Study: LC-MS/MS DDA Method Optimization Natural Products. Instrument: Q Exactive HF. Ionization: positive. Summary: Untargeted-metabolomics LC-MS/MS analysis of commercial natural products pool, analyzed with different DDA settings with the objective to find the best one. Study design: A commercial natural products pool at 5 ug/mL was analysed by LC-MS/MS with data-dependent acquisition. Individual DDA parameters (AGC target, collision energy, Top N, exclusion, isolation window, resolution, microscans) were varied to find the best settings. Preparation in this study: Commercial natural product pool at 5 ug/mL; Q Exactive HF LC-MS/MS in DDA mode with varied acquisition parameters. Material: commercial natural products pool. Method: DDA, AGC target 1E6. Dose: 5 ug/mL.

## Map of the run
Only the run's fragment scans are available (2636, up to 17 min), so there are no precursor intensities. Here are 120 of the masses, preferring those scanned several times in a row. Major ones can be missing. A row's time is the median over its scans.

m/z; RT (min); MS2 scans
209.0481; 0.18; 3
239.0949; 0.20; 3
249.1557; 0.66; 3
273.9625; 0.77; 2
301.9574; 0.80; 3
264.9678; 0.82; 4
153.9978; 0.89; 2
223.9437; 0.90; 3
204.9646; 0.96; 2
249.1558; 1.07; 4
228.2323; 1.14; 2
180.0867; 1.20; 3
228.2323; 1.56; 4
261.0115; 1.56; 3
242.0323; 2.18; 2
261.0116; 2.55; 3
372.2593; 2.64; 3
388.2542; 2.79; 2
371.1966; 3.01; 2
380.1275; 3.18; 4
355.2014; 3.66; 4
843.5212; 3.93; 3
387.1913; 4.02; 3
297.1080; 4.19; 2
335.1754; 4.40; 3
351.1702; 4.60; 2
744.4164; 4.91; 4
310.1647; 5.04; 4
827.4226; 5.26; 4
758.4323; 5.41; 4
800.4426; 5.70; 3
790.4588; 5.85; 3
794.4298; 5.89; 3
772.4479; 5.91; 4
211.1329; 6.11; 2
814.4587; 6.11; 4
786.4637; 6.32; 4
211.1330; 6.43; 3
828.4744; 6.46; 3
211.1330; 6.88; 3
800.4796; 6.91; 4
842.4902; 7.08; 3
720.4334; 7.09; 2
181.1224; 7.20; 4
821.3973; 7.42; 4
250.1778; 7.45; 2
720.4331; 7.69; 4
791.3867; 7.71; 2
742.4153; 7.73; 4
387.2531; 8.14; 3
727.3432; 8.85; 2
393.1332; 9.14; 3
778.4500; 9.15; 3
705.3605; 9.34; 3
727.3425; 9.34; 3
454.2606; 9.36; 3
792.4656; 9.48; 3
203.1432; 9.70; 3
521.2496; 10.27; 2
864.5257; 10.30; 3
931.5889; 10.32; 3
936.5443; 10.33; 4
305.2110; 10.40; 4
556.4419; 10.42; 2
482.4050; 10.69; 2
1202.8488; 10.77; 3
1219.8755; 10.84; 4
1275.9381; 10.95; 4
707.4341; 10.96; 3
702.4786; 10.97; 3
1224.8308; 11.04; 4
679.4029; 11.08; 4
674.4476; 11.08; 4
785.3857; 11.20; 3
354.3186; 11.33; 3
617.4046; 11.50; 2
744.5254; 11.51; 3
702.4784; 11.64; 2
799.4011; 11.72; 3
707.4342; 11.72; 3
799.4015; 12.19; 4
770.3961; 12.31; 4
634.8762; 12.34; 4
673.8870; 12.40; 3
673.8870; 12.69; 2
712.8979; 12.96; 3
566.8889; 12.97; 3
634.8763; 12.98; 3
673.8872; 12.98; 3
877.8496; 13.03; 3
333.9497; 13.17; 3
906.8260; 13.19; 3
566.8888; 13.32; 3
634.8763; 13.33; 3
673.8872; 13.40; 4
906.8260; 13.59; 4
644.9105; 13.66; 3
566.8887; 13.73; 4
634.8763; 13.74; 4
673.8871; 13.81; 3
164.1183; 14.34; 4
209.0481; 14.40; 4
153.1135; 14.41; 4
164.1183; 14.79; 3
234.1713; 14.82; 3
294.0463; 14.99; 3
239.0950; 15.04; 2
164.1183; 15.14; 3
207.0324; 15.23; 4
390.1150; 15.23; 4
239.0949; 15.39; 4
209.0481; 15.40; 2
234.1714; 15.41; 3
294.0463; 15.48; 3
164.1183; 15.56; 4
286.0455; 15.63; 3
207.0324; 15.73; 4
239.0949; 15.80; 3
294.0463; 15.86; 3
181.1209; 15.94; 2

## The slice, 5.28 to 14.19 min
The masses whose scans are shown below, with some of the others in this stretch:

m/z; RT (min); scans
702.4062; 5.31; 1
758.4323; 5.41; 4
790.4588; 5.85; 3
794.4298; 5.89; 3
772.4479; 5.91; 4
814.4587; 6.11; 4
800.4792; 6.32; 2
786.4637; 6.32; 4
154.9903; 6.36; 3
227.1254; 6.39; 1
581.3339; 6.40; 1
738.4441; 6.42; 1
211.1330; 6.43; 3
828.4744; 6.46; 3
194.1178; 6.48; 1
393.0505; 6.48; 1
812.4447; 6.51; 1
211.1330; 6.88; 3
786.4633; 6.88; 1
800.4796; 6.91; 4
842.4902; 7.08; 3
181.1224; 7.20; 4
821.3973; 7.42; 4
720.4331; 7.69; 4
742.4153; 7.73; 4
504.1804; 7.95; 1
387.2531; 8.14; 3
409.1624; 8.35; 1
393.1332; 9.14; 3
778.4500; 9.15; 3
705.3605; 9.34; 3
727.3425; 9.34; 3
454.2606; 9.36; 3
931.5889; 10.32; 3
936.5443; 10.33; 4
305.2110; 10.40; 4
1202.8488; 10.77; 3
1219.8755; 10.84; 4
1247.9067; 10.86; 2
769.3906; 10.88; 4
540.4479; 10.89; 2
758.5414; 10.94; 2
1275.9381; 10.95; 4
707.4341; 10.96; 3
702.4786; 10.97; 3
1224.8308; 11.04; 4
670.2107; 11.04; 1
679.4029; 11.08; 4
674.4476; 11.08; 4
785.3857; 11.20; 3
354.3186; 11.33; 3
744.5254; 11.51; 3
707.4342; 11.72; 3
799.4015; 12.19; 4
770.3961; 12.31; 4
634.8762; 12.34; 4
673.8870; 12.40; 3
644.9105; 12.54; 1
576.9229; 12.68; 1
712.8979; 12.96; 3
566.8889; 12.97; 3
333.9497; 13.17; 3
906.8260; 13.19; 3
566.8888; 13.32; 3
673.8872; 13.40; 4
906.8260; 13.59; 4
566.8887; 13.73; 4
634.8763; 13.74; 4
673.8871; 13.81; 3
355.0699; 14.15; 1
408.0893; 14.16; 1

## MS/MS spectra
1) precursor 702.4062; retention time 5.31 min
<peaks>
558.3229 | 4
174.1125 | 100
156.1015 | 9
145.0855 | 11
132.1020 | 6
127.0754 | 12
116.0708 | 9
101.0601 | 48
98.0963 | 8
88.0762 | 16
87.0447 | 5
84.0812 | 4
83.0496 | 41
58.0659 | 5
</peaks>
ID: Likely Turimycin, COC1C(O)CC(=O)OC(C)CC=CC=CC(O)C(C)CC(CC=O)C1OC1OC(C)C(OC2CC(C)(O)C(O)C(C)O2)C(N(C)C)C1O (C35H59NO13, [M+H]+). Estimated probability 0.78. Class: Organooxygen compounds.
Candidates for C35H59NO13 [M+H]+, with the chance of each: Turimycin, COC1C(O)CC(=O)OC(C)CC=CC=CC(O)C(C)CC(CC=O)C1OC1OC(C)C(OC2CC(C)(O)C(O)C(C)O2)C(N(C)C)C1O 0.78; other 0.22
Fragment ions: 58.0659 C3H8N+; 83.0496 C5H7O+; 84.0812 C5H10N+; 87.0447 C4H7O2+; 88.0762 C4H10NO+; 98.0963 C6H12N+; 101.0601 C5H9O2+; 116.0708 C5H10NO2+; 127.0754 C7H11O2+; 132.1020 C6H14NO2+; 145.0855 C7H13O3+ from *C1CC(C)(O)C(O)C(C)O1; 156.1015 C8H14NO2+; 174.1125 C8H16NO3+

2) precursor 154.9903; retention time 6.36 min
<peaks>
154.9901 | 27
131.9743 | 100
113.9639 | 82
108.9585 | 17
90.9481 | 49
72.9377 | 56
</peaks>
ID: Likely inorganic or metal-containing ion. Estimated probability 0.80.

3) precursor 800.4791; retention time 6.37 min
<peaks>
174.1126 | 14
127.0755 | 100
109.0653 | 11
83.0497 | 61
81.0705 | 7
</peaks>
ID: Ion C41H70NO14+, likely [M+H]+ of C41H69NO14; structure open. Estimated probability 0.96.
Candidates for C41H69NO14 [M+H]+, with the chance of each: Leucomycin A13, CCCCCC(=O)OC1C(C)OC(OC2C(C)OC(OC3C(CC=O)CC(C)C(O)C=CC=CCC(C)OC(=O)CC(O)C3OC)C(O)C2N(C)C)CC1(C)O 0.19; CCC(=O)OC1CC(=O)OC(C)CC=CC=CC(O)C(C)CC(CC)C(OC2OC(C)C(OC3CC(C)(O)C(OC(=O)CC)C(C)O3)C(N(C)C)C2O)C1OC 0.06; CCCCCC(=O)OC1(C)CC(OC2C(C)OC(OC3C(CC=O)CC(C)C(O)C=CC=CCC(C)OC(=O)CC(O)C3OC)C(O)C2N(C)C)OC(C)C1O 0.03; other 0.72
Fragment ions: 81.0705 C6H9+; 83.0497 C5H7O+; 109.0653 C7H9O+; 127.0755 C7H11O2+; 174.1126 C8H16NO3+

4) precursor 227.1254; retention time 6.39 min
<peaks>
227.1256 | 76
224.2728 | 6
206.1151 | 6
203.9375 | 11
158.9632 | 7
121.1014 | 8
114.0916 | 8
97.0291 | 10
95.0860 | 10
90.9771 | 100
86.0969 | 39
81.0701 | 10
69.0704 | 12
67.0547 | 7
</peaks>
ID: Likely inorganic or metal-containing ion. This scan alone may not settle the call. Estimated probability 0.78.

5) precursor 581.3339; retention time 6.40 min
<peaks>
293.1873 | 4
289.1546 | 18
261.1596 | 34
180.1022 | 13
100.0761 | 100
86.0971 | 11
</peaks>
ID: [M+H]+ of C32H44N4O6; probably COC(=O)C(Cc1ccccc1)NC(=O)C(CC(C)C)NC(=O)C(CCc1ccccc1)NC(=O)CN1CCOCC1 or a near isomer. Estimated probability 0.75.
Fragment ions: 86.0971 C5H12N+; 100.0761 C5H10NO+; 180.1022 C10H14NO2+; 261.1596 C15H21N2O2+; 289.1546 C16H21N2O3+; 293.1873 C16H25N2O3+

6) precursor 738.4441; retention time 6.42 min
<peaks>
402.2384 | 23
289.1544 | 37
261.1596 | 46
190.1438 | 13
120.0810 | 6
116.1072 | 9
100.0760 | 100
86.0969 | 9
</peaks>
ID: [M+H]+ of C40H59N5O8; probably CC(C)CC(NC(=O)C(CCc1ccccc1)NC(=O)CN1CCOCC1)C(=O)NC(Cc1ccccc1)C(=O)NC(CC(C)C)C(=O)C(C)(O)CO or a near isomer. Estimated probability 0.74.
Fragment ions: 86.0969 C5H12N+; 100.0760 C5H10NO+; 116.1072 C6H14NO+; 120.0810 C8H10N+; 190.1438 C9H20NO3+; 261.1596 C15H21N2O2+; 289.1544 C16H21N2O3+; 402.2384 C22H32N3O4+

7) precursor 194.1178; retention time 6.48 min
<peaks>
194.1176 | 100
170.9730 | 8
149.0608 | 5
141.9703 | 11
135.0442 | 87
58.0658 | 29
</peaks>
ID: Ion C11H16NO2+, likely [M+H]+ of C11H15NO2; structure open. This scan alone may not settle the call. Estimated probability 0.86.
Fragment ions: 58.0658 C3H8N+; 135.0442 C8H7O2+ (C3H9N lost); 149.0608 C9H9O2+ (C2H7N lost); 194.1176 C11H16NO2+ (precursor)

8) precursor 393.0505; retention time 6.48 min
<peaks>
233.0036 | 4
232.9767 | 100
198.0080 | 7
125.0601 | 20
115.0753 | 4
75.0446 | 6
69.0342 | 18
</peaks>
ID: Ion C16H19Cl2O7+, likely [M+H]+ of C16H18Cl2O7; structure open. Estimated probability 0.87.
Candidates for C16H20Cl2O8 [M+H-H2O]+, with the chance of each: CCc1c(Cl)c(O)c(Cl)c(O)c1C(=O)OC1C(C)OC(O)C(OC)C1O 0.09; CCc1c(Cl)c(O)c(Cl)c(O)c1C(=O)OC1C(O)C(C)OC(O)C1OC 0.05; other 0.86
Fragment ions: 69.0342 C4H5O+; 75.0446 C3H7O2+; 115.0753 C6H11O2+; 125.0601 C7H9O2+; 232.9767 C9H7Cl2O3+

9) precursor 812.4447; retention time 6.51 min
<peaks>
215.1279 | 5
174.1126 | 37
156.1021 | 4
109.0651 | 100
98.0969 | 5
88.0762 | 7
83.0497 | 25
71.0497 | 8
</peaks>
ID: [M+H]+ of C41H65NO15; a weak lead is Midecamycin A3, CCC(=O)OC1CC(=O)OC(C)CC=CC=CC(=O)C(C)CC(CC=O)C(OC2OC(C)C(OC3CC(C)(O)C(OC(=O)CC)C(C)O3)C(N(C)C)C2O)C1OC or something close to it. Estimated probability 0.52.
Fragment ions: 71.0497 C4H7O+; 83.0497 C5H7O+; 88.0762 C4H10NO+; 98.0969 C6H12N+; 109.0651 C7H9O+; 156.1021 C8H14NO2+; 174.1126 C8H16NO3+; 215.1279 C11H19O4+

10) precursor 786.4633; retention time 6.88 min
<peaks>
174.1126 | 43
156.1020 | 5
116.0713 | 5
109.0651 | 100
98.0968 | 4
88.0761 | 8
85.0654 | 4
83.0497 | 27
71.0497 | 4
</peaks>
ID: Putatively Turimycin H-5 (C40H67NO14, [M+H]+): CN(C)C1C(O)C(OC2C(CC=O)CC(C)C(O)C=CC=CCC(C)OC(=O)CC(O)C2OC)OC(C)C1OC1CC(C)(O)C(OC(=O)CC(C)C)C(C)O1.
Fragment ions: 83.0497 C5H7O+; 85.0654 C5H9O+ from *C(=O)CC(C)C; 88.0761 C4H10NO+; 98.0968 C6H12N+; 109.0651 C7H9O+; 116.0713 C5H10NO2+; 156.1020 C8H14NO2+; 174.1126 C8H16NO3+

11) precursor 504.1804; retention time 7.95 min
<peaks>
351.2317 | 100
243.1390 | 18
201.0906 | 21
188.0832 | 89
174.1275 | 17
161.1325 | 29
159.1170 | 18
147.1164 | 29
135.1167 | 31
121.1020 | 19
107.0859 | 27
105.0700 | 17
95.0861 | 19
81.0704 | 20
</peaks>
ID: By mass alone: 174.1275 C12H16N+, 161.1325 C12H17+, 159.1170 C12H15+, 135.1167 C10H15+, 107.0859 C8H11+, 105.0700 C8H9+, 95.0861 C7H11+, 81.0704 C6H9+. Candidate ion formulas, none certain: C24H30N3O7S+ 0.09. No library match.

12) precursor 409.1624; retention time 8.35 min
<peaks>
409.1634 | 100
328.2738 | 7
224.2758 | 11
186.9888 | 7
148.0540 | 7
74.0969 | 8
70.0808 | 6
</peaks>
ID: Best ion formula, uncertain: C22H26NaO6+. This ion alone may not settle the call.

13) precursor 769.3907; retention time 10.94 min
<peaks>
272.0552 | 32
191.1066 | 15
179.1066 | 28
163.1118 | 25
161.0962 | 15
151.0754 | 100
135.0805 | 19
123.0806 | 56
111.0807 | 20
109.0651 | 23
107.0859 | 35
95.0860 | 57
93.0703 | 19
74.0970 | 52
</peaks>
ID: Ion C41H57N2O12+, likely [M+H]+ of C41H56N2O12; structure open. Estimated probability 0.86.
Candidates for C41H56N2O12 [M+H]+, with the chance of each: CCN(CC)C(=O)COc1cc2c(O)c3c(O)c(C)c4c(c13)C(=O)C(C)(OC=CC(OC)C(C)C(O)C(C)C(O)C(C)C(O)C(C)C=CC=C(C)C(=O)N2)O4 0.29; CCCNCc1c2c(O)c3c(O)c(C)c4c(c3c1O)C(=O)C(C)(OC=CC(OC)C(C)C(OC(C)=O)C(C)C(O)C(C)C(O)C(C)C=CC=C(C)C(=O)N2)O4 0.07; other 0.64
Fragment ions: 74.0970 C4H12N+; 93.0703 C7H9+; 95.0860 C7H11+; 107.0859 C8H11+; 109.0651 C7H9O+; 111.0807 C7H11O+; 123.0806 C8H11O+; 135.0805 C9H11O+; 151.0754 C9H11O2+; 161.0962 C11H13O+; 163.1118 C11H15O+; 179.1066 C11H15O2+; 191.1066 C12H15O2+; 272.0552 C14H10NO5+

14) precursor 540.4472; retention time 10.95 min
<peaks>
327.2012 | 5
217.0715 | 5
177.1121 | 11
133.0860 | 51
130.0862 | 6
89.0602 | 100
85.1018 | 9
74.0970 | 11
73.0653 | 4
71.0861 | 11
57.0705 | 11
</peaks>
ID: [M+NH4]+ of C28H58O8; a weak lead is CCCCCCCCCCCCCCOCCOCCOCCOCCOCCOCCOCCO or something close to it. Estimated probability 0.58. Class: Organooxygen compounds.
Fragment ions: 57.0705 C4H9+; 71.0861 C5H11+; 73.0653 C4H9O+; 85.1018 C6H13+; 327.2012 C14H31O8+

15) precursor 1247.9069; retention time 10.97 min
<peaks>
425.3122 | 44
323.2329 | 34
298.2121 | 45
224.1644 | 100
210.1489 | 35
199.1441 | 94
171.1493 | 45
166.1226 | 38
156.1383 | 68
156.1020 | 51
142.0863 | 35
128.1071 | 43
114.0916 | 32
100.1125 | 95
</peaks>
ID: Ion C64H119N12O12+, likely [M+NH4]+ of C64H115N11O12; structure open. Estimated probability 0.98.
Candidates for C64H115N11O12 [M+NH4]+, with the chance of each: CC=CCC(C)C(O)C1C(=O)NC(CC)C(=O)N(C)CC(=O)N(C)C(CC(C)C)C(=O)NC(C(C)C)C(=O)N(C)C(CC(C)C)C(=O)NC(C(C)C)C(=O)NC(C)C(=O)N(C)C(CC(C)C)C(=O)N(C)C(CC(C)C)C(=O)N(C)C(C(C)C)C(=O)N1C 0.19; CC=CCC(C)C(O)C1C(=O)NC(CCC)C(=O)N(C)CC(=O)N(C)C(CC(C)C)C(=O)NC(CC(C)C)C(=O)N(C)C(CC(C)C)C(=O)NC(C)C(=O)NC(C)C(=O)N(C)C(CC(C)C)C(=O)N(C)C(CC(C)C)C(=O)N(C)C(C(C)C)C(=O)N1C 0.03; other 0.78
Fragment ions: 100.1125 C6H14N+; 114.0916 C6H12NO+; 128.1071 C7H14NO+; 142.0863 C7H12NO2+; 156.1020 C8H14NO2+; 156.1383 C9H18NO+; 166.1226 C10H16NO+; 171.1493 C9H19N2O+; 199.1441 C10H19N2O2+; 210.1489 C12H20NO2+; 224.1644 C13H22NO2+; 298.2121 C15H28N3O3+; 323.2329 C18H31N2O3+

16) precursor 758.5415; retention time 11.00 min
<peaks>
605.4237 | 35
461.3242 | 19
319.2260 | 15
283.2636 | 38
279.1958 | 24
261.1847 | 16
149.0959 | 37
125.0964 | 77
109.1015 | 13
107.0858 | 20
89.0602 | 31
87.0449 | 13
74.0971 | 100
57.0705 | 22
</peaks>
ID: Best ion formula, uncertain: C41H76NO11+. This scan alone may not settle the call. Estimated probability 0.88.
Fragment ions: 57.0705 C4H9+; 87.0449 C4H7O2+; 107.0858 C8H11+; 109.1015 C8H13+; 125.0964 C8H13O+; 149.0959 C10H13O+; 261.1847 C17H25O2+; 279.1958 C17H27O3+; 283.2636 C18H35O2+

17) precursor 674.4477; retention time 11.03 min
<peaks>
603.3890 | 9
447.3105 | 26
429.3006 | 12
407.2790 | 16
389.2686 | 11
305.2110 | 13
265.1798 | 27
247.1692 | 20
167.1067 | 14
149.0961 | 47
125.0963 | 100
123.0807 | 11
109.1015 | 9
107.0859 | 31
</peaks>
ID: [M+NH4]+ of C35H60O11; a weak lead is Monensin B, COC(C(C)C(=O)O)C(C)C1OC2(CCC(C)(C3CCC(C)(C4OC(C5OC(O)(CO)C(C)CC5C)CC4C)O3)O2)CC(O)C1C or something close to it. Estimated probability 0.52.
Candidates for C35H60O11 [M+NH4]+, with the chance of each: Monensin B, COC(C(C)C(=O)O)C(C)C1OC2(CCC(C)(C3CCC(C)(C4OC(C5OC(O)(CO)C(C)CC5C)CC4C)O3)O2)CC(O)C1C 0.42; CCC1(C2OC(C3OC(O)(CO)C(C)CC3C)CC2C)CCC(C2(C)CCC3(CC(O)C(C)C(C(C)C(O)C(C)C(=O)O)O3)O2)O1 0.05; other 0.53
Fragment ions: 107.0859 C8H11+; 109.1015 C8H13+; 123.0807 C8H11O+; 125.0963 C8H13O+; 149.0961 C10H13O+; 167.1067 C10H15O2+; 247.1692 C16H23O2+; 265.1798 C16H25O3+; 305.2110 C19H29O3+; 407.2790 C24H39O5+; 603.3890 C35H55O8+

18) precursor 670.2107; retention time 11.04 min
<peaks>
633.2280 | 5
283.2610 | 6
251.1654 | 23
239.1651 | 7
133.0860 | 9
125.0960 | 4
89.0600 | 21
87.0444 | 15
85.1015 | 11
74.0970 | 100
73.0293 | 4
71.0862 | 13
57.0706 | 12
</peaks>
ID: By mass alone: 133.0860 C6H13O3+, 89.0600 C4H9O2+, 87.0444 C4H7O2+, 85.1015 C6H13+. Commonly read as 89.0600 (polyethylene glycol unit), though other structures fit. No confident formula. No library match.

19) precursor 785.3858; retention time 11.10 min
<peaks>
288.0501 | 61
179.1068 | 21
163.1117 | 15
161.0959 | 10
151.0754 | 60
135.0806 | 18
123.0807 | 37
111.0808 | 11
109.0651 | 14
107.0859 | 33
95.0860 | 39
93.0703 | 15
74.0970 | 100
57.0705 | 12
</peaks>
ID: Best ion formula, uncertain: C41H57N2O13+. Estimated probability 0.71.
Fragment ions: 57.0705 C4H9+; 74.0970 C4H12N+; 93.0703 C7H9+; 95.0860 C7H11+; 107.0859 C8H11+; 109.0651 C7H9O+; 111.0808 C7H11O+; 123.0807 C8H11O+; 135.0806 C9H11O+; 151.0754 C9H11O2+; 161.0959 C11H13O+; 163.1117 C11H15O+; 179.1068 C11H15O2+; 288.0501 C14H10NO6+

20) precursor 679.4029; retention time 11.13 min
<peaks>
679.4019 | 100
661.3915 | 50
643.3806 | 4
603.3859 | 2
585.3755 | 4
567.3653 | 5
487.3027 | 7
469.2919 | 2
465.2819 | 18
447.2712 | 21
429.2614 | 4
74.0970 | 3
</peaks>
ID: Appears at about the same time as scan 17, and the two masses fit one molecule, C35H60O11, as [M+NH4]+ there and [M+Na]+ here. [M+Na]+ of C35H60O11; a weak lead is Monensin B, COC(C(C)C(=O)O)C(C)C1OC2(CCC(C)(C3CCC(C)(C4OC(C5OC(O)(CO)C(C)CC5C)CC4C)O3)O2)CC(O)C1C or something close to it. Estimated probability 0.52.
Candidates for C35H60O11 [M+Na]+, with the chance of each: Monensin B, COC(C(C)C(=O)O)C(C)C1OC2(CCC(C)(C3CCC(C)(C4OC(C5OC(O)(CO)C(C)CC5C)CC4C)O3)O2)CC(O)C1C 0.43; other 0.57
Fragment ions: 429.2614 C24H38NaO5+; 447.2712 C24H40NaO6+; 465.2819 C24H42NaO7+; 469.2919 C27H42NaO5+; 487.3027 C27H44NaO6+; 585.3755 C33H54NaO7+ (C2H6O4 lost); 603.3859 C33H56NaO8+ (C2H4O3 lost); 661.3915 C35H58NaO10+ (H2O lost); 679.4019 C35H60NaO11+ (precursor)

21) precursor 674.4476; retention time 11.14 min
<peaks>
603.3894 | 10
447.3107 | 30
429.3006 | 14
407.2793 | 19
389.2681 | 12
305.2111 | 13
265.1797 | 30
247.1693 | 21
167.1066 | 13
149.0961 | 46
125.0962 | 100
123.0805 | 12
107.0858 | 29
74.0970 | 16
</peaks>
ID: [M+NH4]+ of C35H60O11; a weak lead is Monensin B, COC(C(C)C(=O)O)C(C)C1OC2(CCC(C)(C3CCC(C)(C4OC(C5OC(O)(CO)C(C)CC5C)CC4C)O3)O2)CC(O)C1C or something close to it. Estimated probability 0.52.
Candidates for C35H60O11 [M+NH4]+, with the chance of each: Monensin B, COC(C(C)C(=O)O)C(C)C1OC2(CCC(C)(C3CCC(C)(C4OC(C5OC(O)(CO)C(C)CC5C)CC4C)O3)O2)CC(O)C1C 0.42; CCC1(C2OC(C3OC(O)(CO)C(C)CC3C)CC2C)CCC(C2(C)CCC3(CC(O)C(C)C(C(C)C(O)C(C)C(=O)O)O3)O2)O1 0.05; other 0.53
Fragment ions: 107.0858 C8H11+; 123.0805 C8H11O+; 125.0962 C8H13O+; 149.0961 C10H13O+; 167.1066 C10H15O2+; 247.1693 C16H23O2+; 265.1797 C16H25O3+; 305.2111 C19H29O3+; 407.2793 C24H39O5+; 603.3894 C35H55O8+

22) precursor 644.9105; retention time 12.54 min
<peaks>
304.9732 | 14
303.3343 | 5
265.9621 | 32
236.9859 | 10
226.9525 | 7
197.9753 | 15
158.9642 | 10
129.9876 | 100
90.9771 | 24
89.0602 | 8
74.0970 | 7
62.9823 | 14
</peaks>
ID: Likely inorganic or metal-containing ion. Estimated probability 0.80.

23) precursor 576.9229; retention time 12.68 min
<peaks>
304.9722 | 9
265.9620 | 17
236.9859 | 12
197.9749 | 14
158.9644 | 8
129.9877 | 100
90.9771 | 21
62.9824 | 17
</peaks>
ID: Likely inorganic or metal-containing ion. Estimated probability 0.80.

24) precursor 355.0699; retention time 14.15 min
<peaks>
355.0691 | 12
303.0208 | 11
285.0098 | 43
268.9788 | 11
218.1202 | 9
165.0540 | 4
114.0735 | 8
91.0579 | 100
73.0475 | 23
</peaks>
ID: Likely siloxane background ion. Estimated probability 0.95.

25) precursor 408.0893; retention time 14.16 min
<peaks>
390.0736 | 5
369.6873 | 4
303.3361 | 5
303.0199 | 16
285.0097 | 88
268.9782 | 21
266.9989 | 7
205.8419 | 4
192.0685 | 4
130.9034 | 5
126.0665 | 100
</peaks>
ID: Likely siloxane background ion. Estimated probability 0.95.

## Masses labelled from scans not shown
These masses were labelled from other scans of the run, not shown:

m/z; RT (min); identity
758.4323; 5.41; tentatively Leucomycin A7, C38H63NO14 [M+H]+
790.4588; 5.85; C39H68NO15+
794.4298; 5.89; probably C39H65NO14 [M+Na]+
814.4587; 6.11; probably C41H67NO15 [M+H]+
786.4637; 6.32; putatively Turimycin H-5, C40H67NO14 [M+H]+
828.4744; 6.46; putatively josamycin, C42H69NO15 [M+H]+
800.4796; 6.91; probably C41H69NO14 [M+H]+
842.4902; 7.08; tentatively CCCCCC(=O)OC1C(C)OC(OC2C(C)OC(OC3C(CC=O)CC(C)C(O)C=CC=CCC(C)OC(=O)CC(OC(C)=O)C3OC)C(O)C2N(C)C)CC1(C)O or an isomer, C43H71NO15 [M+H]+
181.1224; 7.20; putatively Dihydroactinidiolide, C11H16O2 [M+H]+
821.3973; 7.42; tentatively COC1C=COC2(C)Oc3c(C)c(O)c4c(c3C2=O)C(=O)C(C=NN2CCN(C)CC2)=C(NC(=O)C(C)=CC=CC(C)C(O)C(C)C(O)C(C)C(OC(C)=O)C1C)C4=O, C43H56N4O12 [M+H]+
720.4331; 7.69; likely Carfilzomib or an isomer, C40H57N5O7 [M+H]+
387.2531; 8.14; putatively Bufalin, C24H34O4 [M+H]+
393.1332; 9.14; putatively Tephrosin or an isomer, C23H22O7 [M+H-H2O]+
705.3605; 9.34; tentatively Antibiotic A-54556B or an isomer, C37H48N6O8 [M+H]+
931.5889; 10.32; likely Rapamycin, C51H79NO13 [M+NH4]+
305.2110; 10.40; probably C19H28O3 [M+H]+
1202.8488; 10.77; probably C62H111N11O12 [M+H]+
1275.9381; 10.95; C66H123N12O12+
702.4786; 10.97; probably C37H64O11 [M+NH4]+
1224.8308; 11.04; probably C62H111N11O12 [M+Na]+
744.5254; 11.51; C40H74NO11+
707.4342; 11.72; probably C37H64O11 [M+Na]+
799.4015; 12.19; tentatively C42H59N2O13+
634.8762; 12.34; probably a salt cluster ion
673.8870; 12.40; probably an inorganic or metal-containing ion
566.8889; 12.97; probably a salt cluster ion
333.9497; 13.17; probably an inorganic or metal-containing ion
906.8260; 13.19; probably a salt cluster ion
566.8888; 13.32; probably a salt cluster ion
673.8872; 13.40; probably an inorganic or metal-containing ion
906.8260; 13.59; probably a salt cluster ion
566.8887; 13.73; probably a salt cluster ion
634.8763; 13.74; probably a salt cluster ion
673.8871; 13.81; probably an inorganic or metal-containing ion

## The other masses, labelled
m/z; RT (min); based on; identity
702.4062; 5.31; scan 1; likely Turimycin, C35H59NO13 [M+H]+
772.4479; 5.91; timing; probably [M+H]+ of the molecule that gives 794.4298 (C39H65NO14)
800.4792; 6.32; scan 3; probably C41H69NO14 [M+H]+
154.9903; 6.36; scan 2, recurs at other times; probably an inorganic or metal-containing ion (perhaps background, or a peak's tail)
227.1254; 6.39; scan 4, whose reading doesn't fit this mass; unassigned
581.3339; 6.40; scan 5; likely COC(=O)C(Cc1ccccc1)NC(=O)C(CC(C)C)NC(=O)C(CCc1ccccc1)NC(=O)CN1CCOCC1 or an isomer, C32H44N4O6 [M+H]+
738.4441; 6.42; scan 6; likely CC(C)CC(NC(=O)C(CCc1ccccc1)NC(=O)CN1CCOCC1)C(=O)NC(Cc1ccccc1)C(=O)NC(CC(C)C)C(=O)C(C)(O)CO or an isomer, C40H59N5O8 [M+H]+
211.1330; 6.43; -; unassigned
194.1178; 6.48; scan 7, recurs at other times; probably C11H15NO2 [M+H]+ (perhaps background, or a peak's tail)
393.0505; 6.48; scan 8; probably C16H18Cl2O7 [M+H]+
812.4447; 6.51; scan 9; tentatively Midecamycin A3 or an isomer, C41H65NO15 [M+H]+
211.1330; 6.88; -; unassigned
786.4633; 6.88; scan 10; putatively Turimycin H-5, C40H67NO14 [M+H]+
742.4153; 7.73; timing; probably [M+Na]+ of the molecule that gives 720.4331 (likely Carfilzomib or an isomer)
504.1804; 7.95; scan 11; unassigned
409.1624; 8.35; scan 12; tentatively C22H26NaO6+
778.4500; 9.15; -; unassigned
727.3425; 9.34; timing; probably [M+Na]+ of the molecule that gives 705.3605 (tentatively Antibiotic A-54556B or an isomer)
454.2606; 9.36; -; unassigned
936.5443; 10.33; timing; probably [M+Na]+ of the molecule that gives 931.5889 (likely Rapamycin)
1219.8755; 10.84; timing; probably [M+NH4]+ of the molecule that gives 1202.8488 (C62H111N11O12)
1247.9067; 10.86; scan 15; probably C64H115N11O12 [M+NH4]+
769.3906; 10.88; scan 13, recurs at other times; probably C41H56N2O12 [M+H]+ (perhaps background, or a peak's tail)
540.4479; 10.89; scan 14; tentatively CCCCCCCCCCCCCCOCCOCCOCCOCCOCCOCCOCCO or an isomer, C28H58O8 [M+NH4]+, usually a lab contaminant
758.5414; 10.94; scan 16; tentatively C41H76NO11+
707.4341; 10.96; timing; probably [M+Na]+ of the molecule that gives 702.4786 (C37H64O11)
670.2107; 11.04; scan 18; unassigned
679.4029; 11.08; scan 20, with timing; probably [M+Na]+ of the molecule that gives 674.4476 (tentatively Monensin B or an isomer)
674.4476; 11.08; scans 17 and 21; tentatively Monensin B or an isomer, C35H60O11 [M+NH4]+
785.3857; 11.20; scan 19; tentatively C41H57N2O13+
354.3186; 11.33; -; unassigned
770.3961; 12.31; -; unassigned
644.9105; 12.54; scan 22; probably an inorganic or metal-containing ion
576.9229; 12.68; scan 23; probably an inorganic or metal-containing ion
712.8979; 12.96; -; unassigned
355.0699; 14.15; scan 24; probably a siloxane background ion
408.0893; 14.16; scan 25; probably a siloxane background ion

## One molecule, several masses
- At 5.89 min, 2 masses probably come from one molecule, C39H65NO14: 794.4298 [M+Na]+ and 772.4479 [M+H]+.
- At 7.69 min, 2 masses probably come from one molecule, likely Carfilzomib or an isomer (C40H57N5O7): 720.4331 [M+H]+ and 742.4153 [M+Na]+.
- At 9.34 min, 2 masses probably come from one molecule, tentatively Antibiotic A-54556B or an isomer (C37H48N6O8): 705.3605 [M+H]+ and 727.3425 [M+Na]+.
- At 10.32 min, 2 masses probably come from one molecule, likely Rapamycin (C51H79NO13): 931.5889 [M+NH4]+ and 936.5443 [M+Na]+.
- At 10.77 min, 2 masses probably come from one molecule, C62H111N11O12: 1202.8488 [M+H]+ and 1219.8755 [M+NH4]+.
- At 10.97 min, 2 masses probably come from one molecule, C37H64O11: 702.4786 [M+NH4]+ and 707.4341 [M+Na]+.
- At 11.08 min, 2 masses probably come from one molecule, tentatively Monensin B or an isomer (C35H60O11): 674.4476 [M+NH4]+ and 679.4029 [M+Na]+.